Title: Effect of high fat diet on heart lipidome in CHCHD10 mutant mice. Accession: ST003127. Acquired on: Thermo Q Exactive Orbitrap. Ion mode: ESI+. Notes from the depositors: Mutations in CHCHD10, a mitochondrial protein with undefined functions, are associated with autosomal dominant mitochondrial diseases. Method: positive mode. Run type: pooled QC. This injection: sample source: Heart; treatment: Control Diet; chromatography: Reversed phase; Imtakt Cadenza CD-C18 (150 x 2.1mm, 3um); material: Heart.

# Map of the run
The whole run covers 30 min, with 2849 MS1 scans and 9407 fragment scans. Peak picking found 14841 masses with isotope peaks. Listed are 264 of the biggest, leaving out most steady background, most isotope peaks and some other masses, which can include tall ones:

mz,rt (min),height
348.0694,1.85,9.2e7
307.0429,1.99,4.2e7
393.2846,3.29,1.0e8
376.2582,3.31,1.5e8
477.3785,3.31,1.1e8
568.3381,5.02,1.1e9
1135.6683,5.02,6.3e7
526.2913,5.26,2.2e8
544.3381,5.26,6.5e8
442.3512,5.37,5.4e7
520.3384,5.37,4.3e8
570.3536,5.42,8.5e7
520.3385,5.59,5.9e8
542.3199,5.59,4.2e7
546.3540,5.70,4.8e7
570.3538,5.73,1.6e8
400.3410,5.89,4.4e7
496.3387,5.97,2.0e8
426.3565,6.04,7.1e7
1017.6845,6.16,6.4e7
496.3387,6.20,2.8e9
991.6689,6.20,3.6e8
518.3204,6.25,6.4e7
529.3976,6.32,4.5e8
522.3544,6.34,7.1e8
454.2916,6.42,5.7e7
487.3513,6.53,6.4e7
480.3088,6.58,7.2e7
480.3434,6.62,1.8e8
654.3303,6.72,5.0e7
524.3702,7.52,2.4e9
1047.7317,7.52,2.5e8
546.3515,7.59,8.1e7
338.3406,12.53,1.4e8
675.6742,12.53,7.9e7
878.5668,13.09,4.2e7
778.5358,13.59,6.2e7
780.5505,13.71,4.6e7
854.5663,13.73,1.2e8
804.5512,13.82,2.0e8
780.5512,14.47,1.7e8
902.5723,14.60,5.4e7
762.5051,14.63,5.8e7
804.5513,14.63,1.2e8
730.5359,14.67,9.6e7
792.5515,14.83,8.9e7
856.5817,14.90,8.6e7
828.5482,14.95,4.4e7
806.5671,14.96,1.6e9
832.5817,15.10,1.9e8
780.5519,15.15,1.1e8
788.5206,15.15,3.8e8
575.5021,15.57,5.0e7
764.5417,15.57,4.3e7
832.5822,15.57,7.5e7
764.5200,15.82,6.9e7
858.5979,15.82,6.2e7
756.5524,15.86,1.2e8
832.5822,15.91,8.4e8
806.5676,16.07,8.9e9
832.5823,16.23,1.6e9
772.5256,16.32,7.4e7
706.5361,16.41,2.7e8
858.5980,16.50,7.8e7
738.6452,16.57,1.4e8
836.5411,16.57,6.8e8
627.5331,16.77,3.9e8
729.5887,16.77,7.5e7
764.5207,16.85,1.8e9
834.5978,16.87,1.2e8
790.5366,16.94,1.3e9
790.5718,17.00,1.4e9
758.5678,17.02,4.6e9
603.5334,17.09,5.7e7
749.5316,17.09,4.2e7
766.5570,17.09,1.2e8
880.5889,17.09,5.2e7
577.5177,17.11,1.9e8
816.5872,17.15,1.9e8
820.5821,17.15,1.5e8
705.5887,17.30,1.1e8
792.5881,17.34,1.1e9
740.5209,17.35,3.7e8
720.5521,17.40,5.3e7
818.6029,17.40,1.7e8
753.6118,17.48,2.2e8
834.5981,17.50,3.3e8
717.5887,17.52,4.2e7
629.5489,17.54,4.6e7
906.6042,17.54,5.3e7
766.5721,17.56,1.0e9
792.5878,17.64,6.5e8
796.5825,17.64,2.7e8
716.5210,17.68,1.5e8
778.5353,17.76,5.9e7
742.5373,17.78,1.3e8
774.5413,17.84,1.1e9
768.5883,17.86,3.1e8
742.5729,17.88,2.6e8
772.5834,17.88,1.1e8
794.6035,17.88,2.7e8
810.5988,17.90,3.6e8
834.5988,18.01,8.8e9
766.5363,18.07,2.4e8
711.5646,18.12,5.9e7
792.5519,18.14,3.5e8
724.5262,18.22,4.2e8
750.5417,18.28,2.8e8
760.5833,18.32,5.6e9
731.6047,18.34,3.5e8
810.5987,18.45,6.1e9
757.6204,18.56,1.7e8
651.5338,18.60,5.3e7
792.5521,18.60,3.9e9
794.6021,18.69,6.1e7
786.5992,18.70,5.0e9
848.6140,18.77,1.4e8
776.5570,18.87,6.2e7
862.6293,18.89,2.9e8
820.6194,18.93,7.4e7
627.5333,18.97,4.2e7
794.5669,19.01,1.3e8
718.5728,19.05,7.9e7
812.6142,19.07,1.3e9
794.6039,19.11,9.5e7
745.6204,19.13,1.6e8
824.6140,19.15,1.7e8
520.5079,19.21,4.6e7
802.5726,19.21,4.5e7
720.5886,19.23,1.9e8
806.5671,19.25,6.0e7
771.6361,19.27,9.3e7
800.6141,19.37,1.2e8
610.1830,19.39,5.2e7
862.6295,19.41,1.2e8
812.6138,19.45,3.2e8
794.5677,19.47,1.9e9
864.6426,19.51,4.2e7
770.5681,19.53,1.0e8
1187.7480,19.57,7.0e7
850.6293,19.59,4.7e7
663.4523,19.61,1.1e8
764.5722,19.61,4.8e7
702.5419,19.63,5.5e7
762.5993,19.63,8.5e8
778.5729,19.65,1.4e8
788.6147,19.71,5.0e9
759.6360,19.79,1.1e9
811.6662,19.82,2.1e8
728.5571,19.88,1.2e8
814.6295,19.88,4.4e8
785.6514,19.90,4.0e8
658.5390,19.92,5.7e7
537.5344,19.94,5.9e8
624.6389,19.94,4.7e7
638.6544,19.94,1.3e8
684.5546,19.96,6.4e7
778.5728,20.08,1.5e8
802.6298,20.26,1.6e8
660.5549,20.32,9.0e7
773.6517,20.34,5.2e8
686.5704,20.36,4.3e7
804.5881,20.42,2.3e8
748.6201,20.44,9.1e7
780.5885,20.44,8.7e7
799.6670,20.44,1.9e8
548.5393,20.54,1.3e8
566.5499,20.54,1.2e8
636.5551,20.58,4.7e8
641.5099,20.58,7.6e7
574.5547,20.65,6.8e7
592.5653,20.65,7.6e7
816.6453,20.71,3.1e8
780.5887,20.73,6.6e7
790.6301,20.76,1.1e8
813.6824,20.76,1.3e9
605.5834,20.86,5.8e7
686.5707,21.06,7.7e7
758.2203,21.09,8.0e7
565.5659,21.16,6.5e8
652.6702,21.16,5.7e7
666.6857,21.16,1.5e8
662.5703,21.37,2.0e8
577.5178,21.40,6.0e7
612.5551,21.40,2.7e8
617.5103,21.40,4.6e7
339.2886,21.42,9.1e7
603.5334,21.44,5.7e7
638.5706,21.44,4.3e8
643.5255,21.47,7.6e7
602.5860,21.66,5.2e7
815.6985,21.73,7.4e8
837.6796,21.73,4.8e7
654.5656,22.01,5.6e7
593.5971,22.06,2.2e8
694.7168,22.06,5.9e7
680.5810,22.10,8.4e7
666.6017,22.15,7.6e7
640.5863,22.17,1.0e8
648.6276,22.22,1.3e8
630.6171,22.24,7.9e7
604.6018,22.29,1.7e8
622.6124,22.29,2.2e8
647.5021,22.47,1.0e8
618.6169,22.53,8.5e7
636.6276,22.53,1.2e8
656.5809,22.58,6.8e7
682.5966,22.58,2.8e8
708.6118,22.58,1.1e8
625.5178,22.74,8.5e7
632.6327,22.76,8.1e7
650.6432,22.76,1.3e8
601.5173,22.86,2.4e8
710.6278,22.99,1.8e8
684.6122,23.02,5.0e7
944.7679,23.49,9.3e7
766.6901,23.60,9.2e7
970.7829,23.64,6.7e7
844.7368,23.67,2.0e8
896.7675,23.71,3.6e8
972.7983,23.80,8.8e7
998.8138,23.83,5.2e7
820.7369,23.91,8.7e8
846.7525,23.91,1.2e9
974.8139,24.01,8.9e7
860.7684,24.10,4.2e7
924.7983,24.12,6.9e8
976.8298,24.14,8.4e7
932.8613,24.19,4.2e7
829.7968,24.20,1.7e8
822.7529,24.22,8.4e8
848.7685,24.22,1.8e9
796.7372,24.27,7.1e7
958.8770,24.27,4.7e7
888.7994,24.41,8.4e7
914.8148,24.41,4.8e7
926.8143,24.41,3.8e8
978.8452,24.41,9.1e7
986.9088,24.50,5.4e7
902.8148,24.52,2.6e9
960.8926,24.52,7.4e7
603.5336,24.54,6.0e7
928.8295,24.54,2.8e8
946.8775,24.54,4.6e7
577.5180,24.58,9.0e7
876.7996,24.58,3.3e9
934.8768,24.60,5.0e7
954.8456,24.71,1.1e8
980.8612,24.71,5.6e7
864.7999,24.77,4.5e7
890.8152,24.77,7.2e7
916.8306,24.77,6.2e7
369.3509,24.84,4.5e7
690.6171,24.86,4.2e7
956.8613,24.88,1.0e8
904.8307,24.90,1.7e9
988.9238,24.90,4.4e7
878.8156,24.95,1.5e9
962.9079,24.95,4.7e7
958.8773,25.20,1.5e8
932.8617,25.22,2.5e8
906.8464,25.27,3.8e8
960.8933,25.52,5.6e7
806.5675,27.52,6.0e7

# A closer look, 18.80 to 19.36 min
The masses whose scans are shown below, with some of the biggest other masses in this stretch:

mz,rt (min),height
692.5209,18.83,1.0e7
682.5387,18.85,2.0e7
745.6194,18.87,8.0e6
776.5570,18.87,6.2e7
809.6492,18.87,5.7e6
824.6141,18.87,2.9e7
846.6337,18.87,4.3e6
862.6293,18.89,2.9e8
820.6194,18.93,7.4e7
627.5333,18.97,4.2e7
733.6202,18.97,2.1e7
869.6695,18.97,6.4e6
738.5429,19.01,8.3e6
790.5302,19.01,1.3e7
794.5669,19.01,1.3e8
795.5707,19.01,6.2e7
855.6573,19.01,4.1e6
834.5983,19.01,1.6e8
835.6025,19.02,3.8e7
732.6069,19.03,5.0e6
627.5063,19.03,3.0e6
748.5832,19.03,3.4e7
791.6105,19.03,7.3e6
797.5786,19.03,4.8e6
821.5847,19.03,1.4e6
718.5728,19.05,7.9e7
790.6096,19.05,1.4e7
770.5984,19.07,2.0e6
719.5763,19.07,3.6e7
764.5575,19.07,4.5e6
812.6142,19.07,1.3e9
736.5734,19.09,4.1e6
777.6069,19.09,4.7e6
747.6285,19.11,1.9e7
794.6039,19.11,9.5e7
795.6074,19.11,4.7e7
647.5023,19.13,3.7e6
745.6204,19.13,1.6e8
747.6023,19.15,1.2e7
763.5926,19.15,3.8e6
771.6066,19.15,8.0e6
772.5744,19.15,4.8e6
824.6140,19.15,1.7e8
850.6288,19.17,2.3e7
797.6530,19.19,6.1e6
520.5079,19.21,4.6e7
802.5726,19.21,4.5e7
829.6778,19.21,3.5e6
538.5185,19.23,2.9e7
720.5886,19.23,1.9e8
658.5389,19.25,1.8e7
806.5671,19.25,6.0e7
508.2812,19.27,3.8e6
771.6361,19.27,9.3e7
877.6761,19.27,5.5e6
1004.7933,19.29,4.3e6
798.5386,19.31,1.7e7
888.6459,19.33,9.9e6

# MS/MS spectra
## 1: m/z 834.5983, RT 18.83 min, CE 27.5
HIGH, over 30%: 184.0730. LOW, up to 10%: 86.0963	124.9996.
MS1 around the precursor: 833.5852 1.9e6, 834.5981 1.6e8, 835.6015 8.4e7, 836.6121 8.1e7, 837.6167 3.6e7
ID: Ion C48H85NO8P+, likely [M+H]+ of C48H84NO8P; structure open. Class: Glycerophospholipids.
Peaks: 86.0963 C5H12N+

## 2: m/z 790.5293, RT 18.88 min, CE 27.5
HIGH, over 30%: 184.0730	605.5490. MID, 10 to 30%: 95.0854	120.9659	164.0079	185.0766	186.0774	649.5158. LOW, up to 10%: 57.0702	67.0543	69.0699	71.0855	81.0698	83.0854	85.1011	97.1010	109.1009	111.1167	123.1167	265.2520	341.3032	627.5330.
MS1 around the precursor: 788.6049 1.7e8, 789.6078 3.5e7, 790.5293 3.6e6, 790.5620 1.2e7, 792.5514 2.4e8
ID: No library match. Formula: undetermined. Fragments with one fitting formula: 109.1009 C8H13+, 97.1010 C7H13+, 95.0854 C7H11+, 85.1011 C6H13+, 83.0854 C6H11+, 81.0698 C6H9+, 71.0855 C5H11+, 69.0699 C5H9+, 57.0702 C4H9+. The spectrum may be mixed.

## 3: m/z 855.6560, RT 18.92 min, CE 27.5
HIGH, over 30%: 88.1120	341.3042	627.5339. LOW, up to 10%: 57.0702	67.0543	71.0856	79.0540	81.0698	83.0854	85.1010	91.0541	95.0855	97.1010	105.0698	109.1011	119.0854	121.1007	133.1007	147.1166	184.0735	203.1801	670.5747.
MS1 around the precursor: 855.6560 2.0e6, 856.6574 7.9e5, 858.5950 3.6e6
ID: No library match. Formula: undetermined. Fragments with one fitting formula: 119.0854 C9H11+, 109.1011 C8H13+, 95.0855 C7H11+, 88.1120 C5H14N+, 85.1010 C6H13+, 81.0698 C6H9+, 71.0856 C5H11+, 57.0702 C4H9+.

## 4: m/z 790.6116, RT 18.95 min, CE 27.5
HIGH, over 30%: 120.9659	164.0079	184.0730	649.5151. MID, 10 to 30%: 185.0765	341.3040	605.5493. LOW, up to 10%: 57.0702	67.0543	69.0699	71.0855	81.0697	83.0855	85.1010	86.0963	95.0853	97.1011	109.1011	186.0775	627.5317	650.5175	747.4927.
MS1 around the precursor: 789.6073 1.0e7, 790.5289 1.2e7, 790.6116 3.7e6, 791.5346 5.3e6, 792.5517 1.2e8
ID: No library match. Formula: undetermined. Fragments with one fitting formula: 109.1011 C8H13+, 97.1011 C7H13+, 95.0853 C7H11+, 85.1010 C6H13+, 83.0855 C6H11+, 81.0697 C6H9+, 71.0855 C5H11+, 57.0702 C4H9+. The spectrum may be mixed.

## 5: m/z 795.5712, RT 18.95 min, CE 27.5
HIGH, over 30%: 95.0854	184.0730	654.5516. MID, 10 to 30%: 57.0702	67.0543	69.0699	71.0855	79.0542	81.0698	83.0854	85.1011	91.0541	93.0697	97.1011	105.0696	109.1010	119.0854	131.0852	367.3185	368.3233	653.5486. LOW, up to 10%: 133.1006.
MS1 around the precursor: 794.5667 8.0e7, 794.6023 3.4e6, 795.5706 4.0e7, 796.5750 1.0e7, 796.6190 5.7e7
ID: Best ion formula, uncertain: C45H81NO8P+. What was isolated is the M+1 isotope of that ion.

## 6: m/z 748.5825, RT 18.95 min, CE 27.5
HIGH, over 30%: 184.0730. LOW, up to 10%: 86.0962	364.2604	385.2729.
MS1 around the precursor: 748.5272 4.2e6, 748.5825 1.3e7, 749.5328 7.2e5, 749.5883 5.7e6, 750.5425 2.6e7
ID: Likely the lipid PC 33:0 (C41H82NO8P, [M+H]+).

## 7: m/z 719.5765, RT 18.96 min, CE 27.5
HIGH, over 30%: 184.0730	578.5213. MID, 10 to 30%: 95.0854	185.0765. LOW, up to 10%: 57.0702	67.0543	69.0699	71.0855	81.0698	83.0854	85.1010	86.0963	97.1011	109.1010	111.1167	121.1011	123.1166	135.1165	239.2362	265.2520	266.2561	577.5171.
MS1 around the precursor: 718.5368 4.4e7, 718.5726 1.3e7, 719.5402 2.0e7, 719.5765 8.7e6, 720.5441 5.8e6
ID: Likely the lipid PC O-32:1 (C40H80NO7P, [M+H]+). What was isolated is the M+1 isotope of that ion. The spectrum may be mixed.

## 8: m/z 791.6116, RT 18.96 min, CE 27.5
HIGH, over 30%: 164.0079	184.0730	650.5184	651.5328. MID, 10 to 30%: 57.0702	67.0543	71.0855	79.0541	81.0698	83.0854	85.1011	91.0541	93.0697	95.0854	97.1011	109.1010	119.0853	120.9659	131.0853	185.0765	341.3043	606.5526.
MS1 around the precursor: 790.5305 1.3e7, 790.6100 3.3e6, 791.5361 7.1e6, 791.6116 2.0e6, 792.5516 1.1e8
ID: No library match. Formula: undetermined. Fragments with one fitting formula: 131.0853 C10H11+, 119.0853 C9H11+, 109.1010 C8H13+, 97.1011 C7H13+, 95.0854 C7H11+, 93.0697 C7H9+, 91.0541 C7H7+, 85.1011 C6H13+, 83.0854 C6H11+, 81.0698 C6H9+, 79.0541 C6H7+, 71.0855 C5H11+, 67.0543 C5H7+, 57.0702 C4H9+. The spectrum may be mixed.

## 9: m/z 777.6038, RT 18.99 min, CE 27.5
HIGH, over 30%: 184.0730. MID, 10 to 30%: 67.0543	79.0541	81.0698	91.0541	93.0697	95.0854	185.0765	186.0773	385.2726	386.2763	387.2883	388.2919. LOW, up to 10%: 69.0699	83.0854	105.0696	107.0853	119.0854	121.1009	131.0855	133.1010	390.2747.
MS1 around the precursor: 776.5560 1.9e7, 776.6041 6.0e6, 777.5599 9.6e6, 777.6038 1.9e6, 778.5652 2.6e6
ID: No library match. Formula: undetermined. Fragments with one fitting formula: 133.1010 C10H13+, 131.0855 C10H11+, 121.1009 C9H13+, 119.0854 C9H11+, 107.0853 C8H11+, 105.0696 C8H9+, 95.0854 C7H11+, 93.0697 C7H9+, 91.0541 C7H7+, 83.0854 C6H11+, 81.0698 C6H9+, 79.0541 C6H7+, 69.0699 C5H9+, 67.0543 C5H7+. The spectrum may be mixed.

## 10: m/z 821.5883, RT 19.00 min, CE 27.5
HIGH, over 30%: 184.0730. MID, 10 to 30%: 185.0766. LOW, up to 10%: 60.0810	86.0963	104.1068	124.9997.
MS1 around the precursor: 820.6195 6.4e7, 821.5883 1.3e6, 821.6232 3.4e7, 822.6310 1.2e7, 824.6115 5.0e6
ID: Best ion formula, uncertain: C47H83NO8P+. The spectrum may be mixed.

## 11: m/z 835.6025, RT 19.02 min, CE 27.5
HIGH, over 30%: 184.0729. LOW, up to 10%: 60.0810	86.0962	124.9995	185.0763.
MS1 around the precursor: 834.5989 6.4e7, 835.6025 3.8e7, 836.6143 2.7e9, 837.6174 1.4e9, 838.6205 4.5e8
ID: Lipid PC 40:6 (C48H84NO8P, [M+H]+); chains and positions are not fixed. What was isolated is the M+1 isotope of that ion.

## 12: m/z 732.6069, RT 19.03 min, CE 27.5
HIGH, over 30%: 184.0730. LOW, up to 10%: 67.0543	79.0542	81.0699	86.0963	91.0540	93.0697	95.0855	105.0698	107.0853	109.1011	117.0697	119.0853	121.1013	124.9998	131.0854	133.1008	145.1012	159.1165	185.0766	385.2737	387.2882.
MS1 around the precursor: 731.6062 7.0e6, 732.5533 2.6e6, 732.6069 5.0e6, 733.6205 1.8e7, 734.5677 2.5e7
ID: Composition C41H84N2O6P+; not identified further. Class: Sphingolipids. What was isolated is the M+1 isotope of that ion.

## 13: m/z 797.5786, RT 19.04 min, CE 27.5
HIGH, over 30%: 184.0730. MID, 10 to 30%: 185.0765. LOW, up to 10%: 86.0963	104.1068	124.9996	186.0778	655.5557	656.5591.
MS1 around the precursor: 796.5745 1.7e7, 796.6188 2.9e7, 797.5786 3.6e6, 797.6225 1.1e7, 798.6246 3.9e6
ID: Likely the lipid PC 36:5 (C44H78NO8P, [M+NH4]+). The spectrum may be mixed.

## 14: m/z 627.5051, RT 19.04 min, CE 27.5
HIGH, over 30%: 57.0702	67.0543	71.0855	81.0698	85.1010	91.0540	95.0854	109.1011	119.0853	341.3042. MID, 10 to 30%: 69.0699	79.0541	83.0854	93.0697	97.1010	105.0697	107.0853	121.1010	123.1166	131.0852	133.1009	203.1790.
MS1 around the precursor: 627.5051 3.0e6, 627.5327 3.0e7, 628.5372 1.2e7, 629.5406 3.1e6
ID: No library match. Formula: undetermined. Fragments with one fitting formula: 133.1009 C10H13+, 131.0852 C10H11+, 123.1166 C9H15+, 121.1010 C9H13+, 119.0853 C9H11+, 109.1011 C8H13+, 107.0853 C8H11+, 105.0697 C8H9+, 97.1010 C7H13+, 95.0854 C7H11+, 93.0697 C7H9+, 91.0540 C7H7+, 85.1010 C6H13+, 83.0854 C6H11+, 81.0698 C6H9+, 79.0541 C6H7+, 71.0855 C5H11+, 69.0699 C5H9+, 67.0543 C5H7+, 57.0702 C4H9+. The spectrum may be mixed.

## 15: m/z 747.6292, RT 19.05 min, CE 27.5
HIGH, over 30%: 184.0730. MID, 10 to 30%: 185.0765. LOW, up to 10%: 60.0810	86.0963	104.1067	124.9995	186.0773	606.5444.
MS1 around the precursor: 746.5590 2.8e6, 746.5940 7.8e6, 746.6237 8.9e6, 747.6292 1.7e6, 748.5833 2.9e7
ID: A weak lead: SM 37:1;O2, C42H85N2O6P, [M+H]+. What was isolated is the M+2 isotope of that ion. The spectrum may be mixed.

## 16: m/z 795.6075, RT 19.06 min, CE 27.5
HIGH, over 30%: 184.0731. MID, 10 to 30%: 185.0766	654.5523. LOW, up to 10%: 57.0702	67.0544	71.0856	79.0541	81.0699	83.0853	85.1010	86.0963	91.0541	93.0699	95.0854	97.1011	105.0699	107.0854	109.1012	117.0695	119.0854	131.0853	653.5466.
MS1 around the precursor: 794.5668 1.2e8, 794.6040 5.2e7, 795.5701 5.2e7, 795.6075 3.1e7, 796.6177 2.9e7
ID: Likely the lipid PC O-38:5 (C46H84NO7P, [M+H]+). What was isolated is the M+1 isotope of that ion. The spectrum may be mixed.

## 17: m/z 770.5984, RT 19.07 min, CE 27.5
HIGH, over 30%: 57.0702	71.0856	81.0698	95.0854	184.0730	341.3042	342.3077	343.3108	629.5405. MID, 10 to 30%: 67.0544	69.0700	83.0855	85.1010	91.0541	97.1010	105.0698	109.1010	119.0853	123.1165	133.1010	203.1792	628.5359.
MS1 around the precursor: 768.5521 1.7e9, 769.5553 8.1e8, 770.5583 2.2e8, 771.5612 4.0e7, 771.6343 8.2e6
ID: Best ion formula, uncertain: C42H86NNaO7P+. Another ion of the same compound would help confirm this. The spectrum may be mixed.
Peaks: 57.0702 C4H9+; 67.0544 C5H7+; 69.0700 C5H9+; 71.0856 C5H11+; 81.0698 C6H9+; 83.0855 C6H11+; 85.1010 C6H13+; 91.0541 C7H7+; 95.0854 C7H11+; 97.1010 C7H13+; 105.0698 C8H9+; 109.1010 C8H13+; 119.0853 C9H11+; 123.1165 C9H15+; 133.1010 C10H13+; 203.1792 C15H23+; 341.3042 C21H41O3+

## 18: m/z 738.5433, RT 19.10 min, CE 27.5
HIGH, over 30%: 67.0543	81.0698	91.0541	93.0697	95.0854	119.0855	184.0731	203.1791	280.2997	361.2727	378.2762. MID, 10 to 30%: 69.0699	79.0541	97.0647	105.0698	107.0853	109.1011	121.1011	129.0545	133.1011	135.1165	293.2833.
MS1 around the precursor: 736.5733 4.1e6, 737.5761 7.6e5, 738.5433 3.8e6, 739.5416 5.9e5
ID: Best ion formula, uncertain: C42H77NO7P+. Class: Glycerophospholipids.
Peaks: 67.0543 C5H7+; 69.0699 C5H9+; 79.0541 C6H7+; 81.0698 C6H9+; 91.0541 C7H7+; 93.0697 C7H9+; 95.0854 C7H11+; 97.0647 C6H9O+; 105.0698 C8H9+; 107.0853 C8H11+; 109.1011 C8H13+; 119.0855 C9H11+; 121.1011 C9H13+; 129.0545 C6H9O3+; 133.1011 C10H13+; 135.1165 C10H15+; 203.1791 C15H23+; 280.2997 C19H38N+; 293.2833 C20H37O+; 361.2727 C23H37O3+; 378.2762 C19H41NO4P+

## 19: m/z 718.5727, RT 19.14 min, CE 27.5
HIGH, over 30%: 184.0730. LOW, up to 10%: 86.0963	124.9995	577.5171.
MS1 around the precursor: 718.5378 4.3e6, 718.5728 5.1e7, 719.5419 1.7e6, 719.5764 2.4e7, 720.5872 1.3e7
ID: Ion C40H81NO7P+, likely [M+H]+ of C40H80NO7P; structure open. Class: Glycerophospholipids.

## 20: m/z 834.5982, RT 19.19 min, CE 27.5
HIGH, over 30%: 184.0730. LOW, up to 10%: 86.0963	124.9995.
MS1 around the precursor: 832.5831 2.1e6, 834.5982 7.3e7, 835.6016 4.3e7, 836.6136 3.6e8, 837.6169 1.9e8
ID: Ion C48H85NO8P+, likely [M+H]+ of C48H84NO8P; structure open. Class: Glycerophospholipids.
Peaks: 86.0963 C5H12N+

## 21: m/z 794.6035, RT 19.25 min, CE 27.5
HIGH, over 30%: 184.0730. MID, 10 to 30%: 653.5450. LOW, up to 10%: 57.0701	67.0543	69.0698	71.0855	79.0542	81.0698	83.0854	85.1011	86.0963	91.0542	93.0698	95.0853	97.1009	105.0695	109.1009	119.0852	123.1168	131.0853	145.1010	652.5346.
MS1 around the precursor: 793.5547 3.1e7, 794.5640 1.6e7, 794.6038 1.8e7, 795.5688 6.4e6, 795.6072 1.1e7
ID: ether phosphatidylcholine; PC O-38:5; C46H84NO7P; [M+H]+.
Peaks: 653.5450 C36H78O7P+

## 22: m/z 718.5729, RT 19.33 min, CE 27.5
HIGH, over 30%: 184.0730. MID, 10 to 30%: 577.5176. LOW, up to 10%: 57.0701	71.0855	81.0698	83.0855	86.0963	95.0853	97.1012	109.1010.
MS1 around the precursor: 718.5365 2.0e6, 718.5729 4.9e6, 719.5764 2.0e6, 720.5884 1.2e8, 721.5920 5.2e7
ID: ether phosphatidylcholine; PC O-32:1; C40H80NO7P; [M+H]+.
Peaks: 577.5176 C37H69O4+

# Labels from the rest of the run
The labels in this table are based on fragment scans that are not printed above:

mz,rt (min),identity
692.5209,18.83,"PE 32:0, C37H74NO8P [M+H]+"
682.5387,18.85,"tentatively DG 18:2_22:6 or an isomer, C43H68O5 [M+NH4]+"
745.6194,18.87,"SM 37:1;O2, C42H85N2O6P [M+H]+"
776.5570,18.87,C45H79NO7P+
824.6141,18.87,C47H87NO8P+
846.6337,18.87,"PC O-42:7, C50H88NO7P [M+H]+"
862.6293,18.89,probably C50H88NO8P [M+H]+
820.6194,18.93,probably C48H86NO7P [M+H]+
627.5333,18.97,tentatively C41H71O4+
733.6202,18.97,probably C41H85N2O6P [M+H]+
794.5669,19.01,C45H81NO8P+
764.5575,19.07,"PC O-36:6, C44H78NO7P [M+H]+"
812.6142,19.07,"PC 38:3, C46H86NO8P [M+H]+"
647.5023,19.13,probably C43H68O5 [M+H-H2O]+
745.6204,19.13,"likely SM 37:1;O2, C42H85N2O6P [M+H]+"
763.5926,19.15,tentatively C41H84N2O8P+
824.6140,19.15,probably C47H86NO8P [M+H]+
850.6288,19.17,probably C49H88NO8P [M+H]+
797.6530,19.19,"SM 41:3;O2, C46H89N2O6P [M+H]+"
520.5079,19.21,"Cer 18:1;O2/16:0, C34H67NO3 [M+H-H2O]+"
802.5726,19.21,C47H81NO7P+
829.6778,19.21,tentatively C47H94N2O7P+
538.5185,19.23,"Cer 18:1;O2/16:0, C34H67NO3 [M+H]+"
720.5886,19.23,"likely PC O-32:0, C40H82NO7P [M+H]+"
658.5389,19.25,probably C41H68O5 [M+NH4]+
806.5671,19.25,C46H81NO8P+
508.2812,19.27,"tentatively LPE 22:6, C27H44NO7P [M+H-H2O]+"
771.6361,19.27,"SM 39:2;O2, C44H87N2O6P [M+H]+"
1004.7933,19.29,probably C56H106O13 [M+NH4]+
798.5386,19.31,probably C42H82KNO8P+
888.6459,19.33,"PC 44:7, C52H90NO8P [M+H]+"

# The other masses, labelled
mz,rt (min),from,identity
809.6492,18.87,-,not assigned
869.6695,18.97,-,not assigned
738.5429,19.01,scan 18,tentatively C42H77NO7P+
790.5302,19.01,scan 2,not assigned
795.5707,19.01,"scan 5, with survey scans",probably an isotope peak of 794.5669
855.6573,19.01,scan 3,not assigned
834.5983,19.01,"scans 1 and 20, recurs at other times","probably C48H84NO8P [M+H]+ (perhaps background, or a peak's tail)"
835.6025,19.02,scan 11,perhaps an isotope peak of C48H85NO8P+
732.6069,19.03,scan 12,perhaps an isotope peak of C41H84N2O6P+
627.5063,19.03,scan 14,not assigned
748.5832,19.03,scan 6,"likely PC 33:0, C41H82NO8P [M+H]+"
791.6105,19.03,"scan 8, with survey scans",probably an isotope peak of 790.6096
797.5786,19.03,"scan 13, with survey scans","probably an isotope peak of 794.5669, and not the ion that its scan alone suggests"
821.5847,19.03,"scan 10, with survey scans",probably an isotope peak of 820.5833
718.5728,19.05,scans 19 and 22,"PC O-32:1, C40H80NO7P [M+H]+"
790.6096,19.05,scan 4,not assigned
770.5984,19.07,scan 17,tentatively C42H86NNaO7P+ (the spectrum may be mixed)
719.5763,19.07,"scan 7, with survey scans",probably an isotope peak of 718.5728
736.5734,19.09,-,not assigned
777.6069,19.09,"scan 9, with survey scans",probably an isotope peak of 774.5987
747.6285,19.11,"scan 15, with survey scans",probably an isotope peak of 745.6204
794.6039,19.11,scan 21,"PC O-38:5, C46H84NO7P [M+H]+"
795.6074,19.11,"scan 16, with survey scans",probably an isotope peak of 794.6039
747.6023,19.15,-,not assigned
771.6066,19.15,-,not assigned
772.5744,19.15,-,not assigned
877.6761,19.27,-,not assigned